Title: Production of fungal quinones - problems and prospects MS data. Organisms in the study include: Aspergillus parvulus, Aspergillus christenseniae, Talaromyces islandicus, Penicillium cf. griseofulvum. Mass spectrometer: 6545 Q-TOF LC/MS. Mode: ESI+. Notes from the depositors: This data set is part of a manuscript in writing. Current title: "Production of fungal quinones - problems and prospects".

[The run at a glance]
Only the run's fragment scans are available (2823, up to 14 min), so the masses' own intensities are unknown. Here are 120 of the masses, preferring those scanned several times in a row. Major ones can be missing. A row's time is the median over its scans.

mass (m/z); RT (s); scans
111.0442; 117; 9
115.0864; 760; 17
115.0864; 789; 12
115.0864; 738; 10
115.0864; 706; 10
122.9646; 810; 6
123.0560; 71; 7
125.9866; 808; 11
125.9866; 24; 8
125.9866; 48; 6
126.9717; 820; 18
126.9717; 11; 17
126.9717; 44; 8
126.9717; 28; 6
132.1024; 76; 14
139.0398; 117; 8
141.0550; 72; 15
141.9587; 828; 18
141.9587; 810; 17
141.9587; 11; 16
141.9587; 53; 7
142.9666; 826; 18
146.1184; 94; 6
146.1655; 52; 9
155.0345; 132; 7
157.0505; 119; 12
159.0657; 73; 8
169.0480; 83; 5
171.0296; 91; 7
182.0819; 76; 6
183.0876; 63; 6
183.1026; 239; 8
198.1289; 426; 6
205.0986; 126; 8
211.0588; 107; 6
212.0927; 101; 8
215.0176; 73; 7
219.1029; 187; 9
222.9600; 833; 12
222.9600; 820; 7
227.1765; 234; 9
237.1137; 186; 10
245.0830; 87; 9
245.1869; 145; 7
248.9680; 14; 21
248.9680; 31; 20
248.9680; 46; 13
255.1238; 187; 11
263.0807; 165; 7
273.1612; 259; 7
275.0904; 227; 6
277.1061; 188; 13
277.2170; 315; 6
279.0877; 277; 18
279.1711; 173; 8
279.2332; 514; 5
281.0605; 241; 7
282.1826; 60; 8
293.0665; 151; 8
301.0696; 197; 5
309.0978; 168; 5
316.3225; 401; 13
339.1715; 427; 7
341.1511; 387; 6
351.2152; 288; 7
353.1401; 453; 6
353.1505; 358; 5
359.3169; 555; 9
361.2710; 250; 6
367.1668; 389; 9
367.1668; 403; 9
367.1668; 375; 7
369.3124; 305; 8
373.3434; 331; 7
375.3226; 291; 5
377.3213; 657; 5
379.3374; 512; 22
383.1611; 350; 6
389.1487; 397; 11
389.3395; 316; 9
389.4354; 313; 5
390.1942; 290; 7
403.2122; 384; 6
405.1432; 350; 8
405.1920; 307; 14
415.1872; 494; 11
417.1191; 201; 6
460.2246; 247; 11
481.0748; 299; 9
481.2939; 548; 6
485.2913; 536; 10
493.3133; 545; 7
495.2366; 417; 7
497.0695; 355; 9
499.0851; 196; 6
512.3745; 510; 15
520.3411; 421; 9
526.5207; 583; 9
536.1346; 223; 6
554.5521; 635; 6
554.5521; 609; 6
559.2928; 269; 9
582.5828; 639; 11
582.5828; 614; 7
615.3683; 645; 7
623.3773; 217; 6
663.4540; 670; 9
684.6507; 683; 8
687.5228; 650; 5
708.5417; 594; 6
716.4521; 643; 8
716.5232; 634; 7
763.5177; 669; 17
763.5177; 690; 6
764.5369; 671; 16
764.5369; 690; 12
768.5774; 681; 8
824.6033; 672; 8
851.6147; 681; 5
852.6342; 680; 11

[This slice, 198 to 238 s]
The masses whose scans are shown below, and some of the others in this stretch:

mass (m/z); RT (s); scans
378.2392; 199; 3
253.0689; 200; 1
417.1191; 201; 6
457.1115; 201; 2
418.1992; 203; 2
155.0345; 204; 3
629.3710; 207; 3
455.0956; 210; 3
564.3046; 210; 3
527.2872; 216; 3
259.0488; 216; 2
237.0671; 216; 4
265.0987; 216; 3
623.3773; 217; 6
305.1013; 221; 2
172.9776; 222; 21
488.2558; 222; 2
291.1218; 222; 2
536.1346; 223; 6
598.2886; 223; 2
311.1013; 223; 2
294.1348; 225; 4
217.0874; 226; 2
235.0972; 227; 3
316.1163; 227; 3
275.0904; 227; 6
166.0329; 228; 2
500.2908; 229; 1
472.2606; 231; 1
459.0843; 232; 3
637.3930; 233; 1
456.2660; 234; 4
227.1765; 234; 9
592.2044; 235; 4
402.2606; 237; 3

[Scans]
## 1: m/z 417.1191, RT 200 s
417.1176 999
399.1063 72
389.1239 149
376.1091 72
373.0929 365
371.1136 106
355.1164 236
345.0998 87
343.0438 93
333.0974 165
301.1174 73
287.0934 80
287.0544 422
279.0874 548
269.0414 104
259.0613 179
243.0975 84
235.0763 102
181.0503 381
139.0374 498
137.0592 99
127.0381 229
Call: Tentative composition C21H21O9+.
Fragment ions: m/z 127.0381 C6H7O3+ | m/z 137.0592 C8H9O2+ | m/z 139.0374 C7H7O3+ | m/z 181.0503 C9H9O4+ | m/z 235.0763 C16H11O2+ | m/z 259.0613 C14H11O5+ | m/z 269.0414 C15H9O5+ | m/z 279.0874 C14H15O6+ | m/z 287.0544 C15H11O6+ | m/z 333.0974 C17H17O7+ loss of C4H4O2 | m/z 343.0438 C17H11O8+ loss of C4H10O | m/z 355.1164 C20H19O6+ loss of CH2O3 | m/z 371.1136 C20H19O7+ loss of CH2O2 | m/z 373.0929 C19H17O8+ loss of C2H4O | m/z 389.1239 C20H21O8+ loss of CO | m/z 399.1063 C21H19O8+ loss of H2O | m/z 417.1176 precursor

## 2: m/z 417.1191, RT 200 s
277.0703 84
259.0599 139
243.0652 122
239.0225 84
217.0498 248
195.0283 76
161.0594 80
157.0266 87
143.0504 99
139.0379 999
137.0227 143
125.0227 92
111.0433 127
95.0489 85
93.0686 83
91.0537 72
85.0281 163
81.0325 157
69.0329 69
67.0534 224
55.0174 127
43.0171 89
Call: Tentative composition C21H21O9+.
Fragment ions: m/z 43.0171 C2H3O+ | m/z 55.0174 C3H3O+ | m/z 67.0534 C5H7+ | m/z 69.0329 C4H5O+ | m/z 81.0325 C5H5O+ | m/z 85.0281 C4H5O2+ | m/z 91.0537 C7H7+ | m/z 93.0686 C7H9+ | m/z 95.0489 C6H7O+ | m/z 111.0433 C6H7O2+ | m/z 125.0227 C6H5O3+ | m/z 137.0227 C7H5O3+ | m/z 139.0379 C7H7O3+ | m/z 161.0594 C10H9O2+ | m/z 195.0283 C9H7O5+ | m/z 217.0498 C12H9O4+ | m/z 243.0652 C14H11O4+ | m/z 259.0599 C14H11O5+ | m/z 277.0703 C14H13O6+

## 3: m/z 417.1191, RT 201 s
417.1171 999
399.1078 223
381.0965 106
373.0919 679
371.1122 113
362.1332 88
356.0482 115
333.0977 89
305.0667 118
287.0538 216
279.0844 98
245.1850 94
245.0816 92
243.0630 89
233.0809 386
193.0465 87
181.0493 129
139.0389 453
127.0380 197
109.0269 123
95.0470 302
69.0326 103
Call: Tentative composition C21H21O9+.
Fragment ions: m/z 69.0326 C4H5O+ | m/z 109.0269 C6H5O2+ | m/z 127.0380 C6H7O3+ | m/z 139.0389 C7H7O3+ | m/z 181.0493 C9H9O4+ | m/z 233.0809 C13H13O4+ | m/z 243.0630 C14H11O4+ | m/z 245.0816 C14H13O4+ | m/z 279.0844 C14H15O6+ | m/z 287.0538 C15H11O6+ | m/z 305.0667 C15H13O7+ | m/z 333.0977 C17H17O7+ loss of C4H4O2 | m/z 371.1122 C20H19O7+ loss of CH2O2 | m/z 373.0919 C19H17O8+ loss of C2H4O | m/z 381.0965 C21H17O7+ loss of 2 H2O | m/z 399.1078 C21H19O8+ loss of H2O | m/z 417.1171 precursor

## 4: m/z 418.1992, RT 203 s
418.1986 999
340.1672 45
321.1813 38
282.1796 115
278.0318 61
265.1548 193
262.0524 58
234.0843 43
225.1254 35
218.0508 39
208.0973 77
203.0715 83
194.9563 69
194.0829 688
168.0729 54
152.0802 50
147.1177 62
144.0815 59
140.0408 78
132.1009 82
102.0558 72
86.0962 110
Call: Tentative composition C21H28N3O6+.
Structure candidates for C21H27N3O6 [M+H]+, most likely first: O=C(NCCCCNCCCNC(=O)c1cccc(O)c1O)c1cccc(O)c1O 32% | mygalin, O=C(NCCCCNCCCNC(=O)c1cc(O)ccc1O)c1cc(O)ccc1O 8% | something else 60%
Fragment ions: m/z 86.0962 C5H12N+ | m/z 102.0558 C4H8NO2+ | m/z 132.1009 C6H14NO2+ | m/z 144.0815 C10H10N+ | m/z 147.1177 C11H15+ | m/z 152.0802 C7H10N3O+ | m/z 208.0973 C11H14NO3+ | m/z 225.1254 C16H17O+ | m/z 265.1548 C14H21N2O3+ | m/z 282.1796 C14H24N3O3+ | m/z 321.1813 C17H25N2O4+ loss of C4H3NO2 | m/z 340.1672 C19H22N3O3+ loss of C2H6O3 | m/z 418.1986 precursor

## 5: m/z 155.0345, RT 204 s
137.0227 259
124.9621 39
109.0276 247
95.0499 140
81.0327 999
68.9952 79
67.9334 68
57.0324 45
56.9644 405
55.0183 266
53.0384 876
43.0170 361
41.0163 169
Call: C7H7O4+; most likely C7H6O4 as [M+H]+. No structure assigned.
Structure candidates for C7H6O4 [M+H]+, most likely first: 2,5-dihydroxybenzoic acid, O=C(O)c1cc(O)ccc1O 14% | 2,3-Dihydroxybenzoic acid, O=C(O)c1cccc(O)c1O 12% | 2,4-Dihydroxybenzoic acid, O=C(O)c1ccc(O)cc1O 8% | 6-methyl-2-oxopyran-3-carboxylic acid, Cc1ccc(C(=O)O)c(=O)o1 7% | 2,5,6-trihydroxycyclohepta-2,4,6-trien-1-one, O=c1cc(O)c(O)ccc1O 4% | something else 55%
Fragment ions: m/z 43.0170 C2H3O+ | m/z 53.0384 C4H5+ | m/z 55.0183 C3H3O+ | m/z 57.0324 C3H5O+ loss of C4H2O3 | m/z 81.0327 C5H5O+ loss of C2H2O3 | m/z 109.0276 C6H5O2+ loss of CH2O2 | m/z 137.0227 C7H5O3+ loss of H2O

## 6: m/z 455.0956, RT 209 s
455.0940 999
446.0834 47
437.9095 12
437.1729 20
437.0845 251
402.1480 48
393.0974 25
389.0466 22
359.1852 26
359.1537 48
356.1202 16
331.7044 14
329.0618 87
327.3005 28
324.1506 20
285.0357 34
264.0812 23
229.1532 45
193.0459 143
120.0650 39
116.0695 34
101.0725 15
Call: Low-mass fragments fit 120.0650 C4H10NO3+, 116.0695 C5H10NO2+. Candidate ion formulas, none certain: C19H23N2O7S2+, score 0.15. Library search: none.

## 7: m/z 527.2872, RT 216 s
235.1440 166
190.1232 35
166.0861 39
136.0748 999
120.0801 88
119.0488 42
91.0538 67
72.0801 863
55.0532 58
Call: Ion formula C28H39N4O6+; adduct and structure open.
Fragment ions: m/z 55.0532 C4H7+ | m/z 72.0801 C4H10N+ | m/z 91.0538 C7H7+ | m/z 119.0488 C8H7O+ | m/z 120.0801 C8H10N+ | m/z 136.0748 C8H10NO+ | m/z 235.1440 C13H19N2O2+

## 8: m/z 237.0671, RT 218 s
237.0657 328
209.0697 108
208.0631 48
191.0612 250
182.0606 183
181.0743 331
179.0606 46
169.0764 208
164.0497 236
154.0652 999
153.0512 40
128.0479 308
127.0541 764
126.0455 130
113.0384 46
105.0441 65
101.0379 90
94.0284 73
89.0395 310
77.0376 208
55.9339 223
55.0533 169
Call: Ion formula C14H9N2O2+; adduct and structure open.
Fragment ions: m/z 77.0376 C6H5+ | m/z 89.0395 C7H5+ | m/z 94.0284 C5H4NO+ | m/z 101.0379 C8H5+ | m/z 105.0441 C6H5N2+ | m/z 113.0384 C9H5+ | m/z 127.0541 C10H7+ | m/z 128.0479 C9H6N+ | m/z 154.0652 C11H8N+ loss of C3HNO2 | m/z 179.0606 C12H7N2+ loss of C2H2O2 | m/z 181.0743 C12H9N2+ loss of C2O2 | m/z 182.0606 C12H8NO+ loss of C2HNO | m/z 191.0612 C13H7N2+ loss of CH2O2 | m/z 209.0697 C13H9N2O+ loss of CO | m/z 237.0657 precursor

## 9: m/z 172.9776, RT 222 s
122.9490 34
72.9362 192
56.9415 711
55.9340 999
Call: Reads as inorganic or metal-containing ion.

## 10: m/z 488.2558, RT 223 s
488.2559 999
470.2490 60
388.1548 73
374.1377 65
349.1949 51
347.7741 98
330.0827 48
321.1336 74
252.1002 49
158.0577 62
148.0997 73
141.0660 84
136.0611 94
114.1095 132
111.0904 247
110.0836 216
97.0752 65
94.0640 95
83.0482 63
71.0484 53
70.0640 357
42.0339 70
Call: Low-mass fragments fit 70.0640 C4H8N+, 42.0339 C2H4N+. Candidate ion formulas, none certain: C29H34N3O4+, score 0.21. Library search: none.

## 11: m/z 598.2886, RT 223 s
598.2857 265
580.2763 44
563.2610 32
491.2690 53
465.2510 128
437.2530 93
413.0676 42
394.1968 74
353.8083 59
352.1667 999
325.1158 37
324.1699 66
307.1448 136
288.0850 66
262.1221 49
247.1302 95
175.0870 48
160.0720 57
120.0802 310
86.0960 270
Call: C30H40N5O8+; most likely C30H39N5O8 as [M+H]+. No structure assigned. Class: Polypeptides. This scan alone may not settle the call.
Structure candidates for C30H39N5O8 [M+H]+, most likely first: CC(C)CC(NC(=O)CNC(=O)C(N)Cc1ccccc1)C(=O)NC(Cc1ccccc1)C(=O)NC(CC(=O)O)C(=O)O (in silico) 16% | something else 84%
Fragment ions: m/z 86.0960 C5H12N+ | m/z 120.0802 C8H10N+ | m/z 160.0720 C5H10N3O3+ | m/z 175.0870 C10H11N2O+ | m/z 262.1221 C18H16NO+ | m/z 324.1699 C19H22N3O2+ | m/z 413.0676 C18H13N4O8+ | m/z 580.2763 C30H38N5O7+ loss of H2O | m/z 598.2857 precursor

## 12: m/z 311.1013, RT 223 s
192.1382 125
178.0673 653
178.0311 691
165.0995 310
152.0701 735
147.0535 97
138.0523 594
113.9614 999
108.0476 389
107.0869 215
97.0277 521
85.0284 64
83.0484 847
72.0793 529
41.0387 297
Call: C15H16N2NaO4+; most likely C15H16N2O4 as [M+Na]+. No structure assigned. This scan alone may not settle the call.
Structure candidates for C15H16N2O4 [M+Na]+, most likely first: 3-(1H-indol-3-yl)-2-(4-oxobutanoylamino)propanoic acid, O=CCCC(=O)NC(Cc1c[nH]c2ccccc12)C(=O)O 10% | 3-(1H-indol-3-yl)-2-(3-oxobutanoylamino)propanoic acid, CC(=O)CC(=O)NC(Cc1c[nH]c2ccccc12)C(=O)O 5% | something else 85%
Fragment ions: m/z 41.0387 C3H5+ | m/z 72.0793 C4H10N+ | m/z 83.0484 C5H7O+ | m/z 85.0284 C4H5O2+ | m/z 97.0277 C5H5O2+ | m/z 138.0523 C5H9NNaO2+ | m/z 152.0701 C8H10NO2+

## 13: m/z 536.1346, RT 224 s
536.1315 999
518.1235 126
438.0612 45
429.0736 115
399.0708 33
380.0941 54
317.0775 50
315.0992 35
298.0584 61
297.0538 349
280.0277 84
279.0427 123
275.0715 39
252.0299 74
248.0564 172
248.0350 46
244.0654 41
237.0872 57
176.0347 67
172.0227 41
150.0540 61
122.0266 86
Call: C23H26N3O10S+; most likely C23H25N3O10S as [M+H]+. No structure assigned. This scan alone may not settle the call.
Fragment ions: m/z 122.0266 C3H8NO2S+ | m/z 150.0540 C8H8NO2+ | m/z 172.0227 C6H6NO5+ | m/z 176.0347 C9H6NO3+ | m/z 244.0654 C6H14NO9+ | m/z 429.0736 C20H17N2O7S+ | m/z 518.1235 C23H24N3O9S+ loss of H2O | m/z 536.1315 precursor

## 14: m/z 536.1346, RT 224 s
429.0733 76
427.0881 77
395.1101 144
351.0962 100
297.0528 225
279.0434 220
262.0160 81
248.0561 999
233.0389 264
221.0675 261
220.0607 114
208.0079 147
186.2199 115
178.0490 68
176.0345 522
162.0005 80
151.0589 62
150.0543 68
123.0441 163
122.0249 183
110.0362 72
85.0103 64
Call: C23H26N3O10S+; most likely C23H25N3O10S as [M+H]+. No structure assigned. This scan alone may not settle the call.
Fragment ions: m/z 85.0103 C4H5S+ | m/z 123.0441 C7H7O2+ | m/z 150.0543 C8H8NO2+ | m/z 151.0589 C5H11O5+ | m/z 176.0345 C9H6NO3+ | m/z 178.0490 C9H8NO3+ | m/z 208.0079 C5H6NO8+ | m/z 220.0607 C11H10NO4+ | m/z 429.0733 C20H17N2O7S+

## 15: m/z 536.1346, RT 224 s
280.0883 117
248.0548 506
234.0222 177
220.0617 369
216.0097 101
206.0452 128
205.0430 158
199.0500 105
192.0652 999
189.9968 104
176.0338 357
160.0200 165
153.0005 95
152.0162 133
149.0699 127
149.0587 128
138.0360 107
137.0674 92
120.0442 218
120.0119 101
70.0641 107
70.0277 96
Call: C23H26N3O10S+; most likely C23H25N3O10S as [M+H]+. No structure assigned. This scan alone may not settle the call.
Fragment ions: m/z 70.0277 C3H4NO+ | m/z 70.0641 C4H8N+ | m/z 120.0119 C3H6NO2S+ | m/z 120.0442 C7H6NO+ | m/z 138.0360 C7H8NS+ | m/z 149.0587 C9H9O2+ | m/z 149.0699 C8H9N2O+ | m/z 152.0162 C7H6NOS+ | m/z 153.0005 C7H5O2S+ | m/z 160.0200 C9H6NS+ | m/z 176.0338 C9H6NO3+ | m/z 189.9968 C5H4NO7+ | m/z 192.0652 C10H10NO3+ | m/z 199.0500 C11H7N2O2+ | m/z 206.0452 C10H8NO4+

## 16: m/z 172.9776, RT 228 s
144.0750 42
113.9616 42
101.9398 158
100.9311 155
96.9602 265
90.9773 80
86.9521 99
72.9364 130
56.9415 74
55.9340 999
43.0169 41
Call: Reads as inorganic or metal-containing ion.

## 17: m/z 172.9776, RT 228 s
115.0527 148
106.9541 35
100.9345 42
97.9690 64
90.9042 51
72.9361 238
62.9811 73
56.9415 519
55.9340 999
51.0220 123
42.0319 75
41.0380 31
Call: Reads as inorganic or metal-containing ion.

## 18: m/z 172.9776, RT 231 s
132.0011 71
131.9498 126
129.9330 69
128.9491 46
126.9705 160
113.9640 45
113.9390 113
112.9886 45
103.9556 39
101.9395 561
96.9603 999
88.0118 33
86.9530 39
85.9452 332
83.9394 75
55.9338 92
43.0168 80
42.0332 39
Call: Reads as inorganic or metal-containing ion.

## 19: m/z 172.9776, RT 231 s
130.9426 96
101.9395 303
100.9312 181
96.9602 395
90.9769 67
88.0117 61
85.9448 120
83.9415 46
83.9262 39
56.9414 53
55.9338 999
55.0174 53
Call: Reads as inorganic or metal-containing ion.

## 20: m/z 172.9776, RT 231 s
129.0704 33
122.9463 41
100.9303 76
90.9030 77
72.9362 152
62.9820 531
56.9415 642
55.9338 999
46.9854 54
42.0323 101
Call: Reads as inorganic or metal-containing ion.

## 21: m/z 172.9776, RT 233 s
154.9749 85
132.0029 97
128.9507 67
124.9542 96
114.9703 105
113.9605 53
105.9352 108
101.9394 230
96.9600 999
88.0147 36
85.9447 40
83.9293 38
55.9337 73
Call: Reads as inorganic or metal-containing ion.

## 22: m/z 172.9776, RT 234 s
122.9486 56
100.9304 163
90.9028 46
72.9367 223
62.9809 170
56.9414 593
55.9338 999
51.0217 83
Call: Reads as inorganic or metal-containing ion.

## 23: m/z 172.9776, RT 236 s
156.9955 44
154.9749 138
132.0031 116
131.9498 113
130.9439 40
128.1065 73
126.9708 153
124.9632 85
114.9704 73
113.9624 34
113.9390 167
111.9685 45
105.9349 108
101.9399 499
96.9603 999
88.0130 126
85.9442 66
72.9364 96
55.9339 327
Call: Reads as inorganic or metal-containing ion.

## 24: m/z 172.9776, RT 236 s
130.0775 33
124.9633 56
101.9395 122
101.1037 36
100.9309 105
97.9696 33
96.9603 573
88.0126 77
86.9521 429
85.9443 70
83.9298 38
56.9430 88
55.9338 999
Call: Reads as inorganic or metal-containing ion.

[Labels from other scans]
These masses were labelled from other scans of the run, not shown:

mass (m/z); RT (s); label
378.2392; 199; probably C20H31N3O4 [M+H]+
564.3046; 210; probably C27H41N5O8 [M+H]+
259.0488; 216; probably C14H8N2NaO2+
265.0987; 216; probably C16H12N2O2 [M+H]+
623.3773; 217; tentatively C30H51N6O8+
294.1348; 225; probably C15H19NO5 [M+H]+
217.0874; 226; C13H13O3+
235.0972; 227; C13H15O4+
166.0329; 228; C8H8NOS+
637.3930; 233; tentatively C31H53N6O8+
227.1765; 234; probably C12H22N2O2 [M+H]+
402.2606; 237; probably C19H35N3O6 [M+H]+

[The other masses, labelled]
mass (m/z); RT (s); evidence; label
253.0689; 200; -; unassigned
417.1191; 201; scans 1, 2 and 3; tentatively C21H21O9+
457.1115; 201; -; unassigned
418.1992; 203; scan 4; tentatively C21H28N3O6+
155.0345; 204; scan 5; probably C7H6O4 [M+H]+
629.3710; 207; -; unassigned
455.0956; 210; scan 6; unassigned
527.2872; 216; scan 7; C28H39N4O6+
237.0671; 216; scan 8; C14H9N2O2+
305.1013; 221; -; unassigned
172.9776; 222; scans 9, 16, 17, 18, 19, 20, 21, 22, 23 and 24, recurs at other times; probably an inorganic or metal-containing ion (perhaps background, or a peak's tail)
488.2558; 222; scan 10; unassigned
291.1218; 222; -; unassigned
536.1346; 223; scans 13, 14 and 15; probably C23H25N3O10S [M+H]+
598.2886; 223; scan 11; probably C30H39N5O8 [M+H]+
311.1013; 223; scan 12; probably C15H16N2O4 [M+Na]+
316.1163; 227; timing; probably [M+Na]+ of the molecule that gives 294.1348 (C15H19NO5)
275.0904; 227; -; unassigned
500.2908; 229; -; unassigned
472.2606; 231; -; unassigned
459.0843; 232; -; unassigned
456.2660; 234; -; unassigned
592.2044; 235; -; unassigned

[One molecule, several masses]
- At 225 s, 2 masses probably come from one molecule, C15H19NO5: 294.1348 [M+H]+ and 316.1163 [M+Na]+.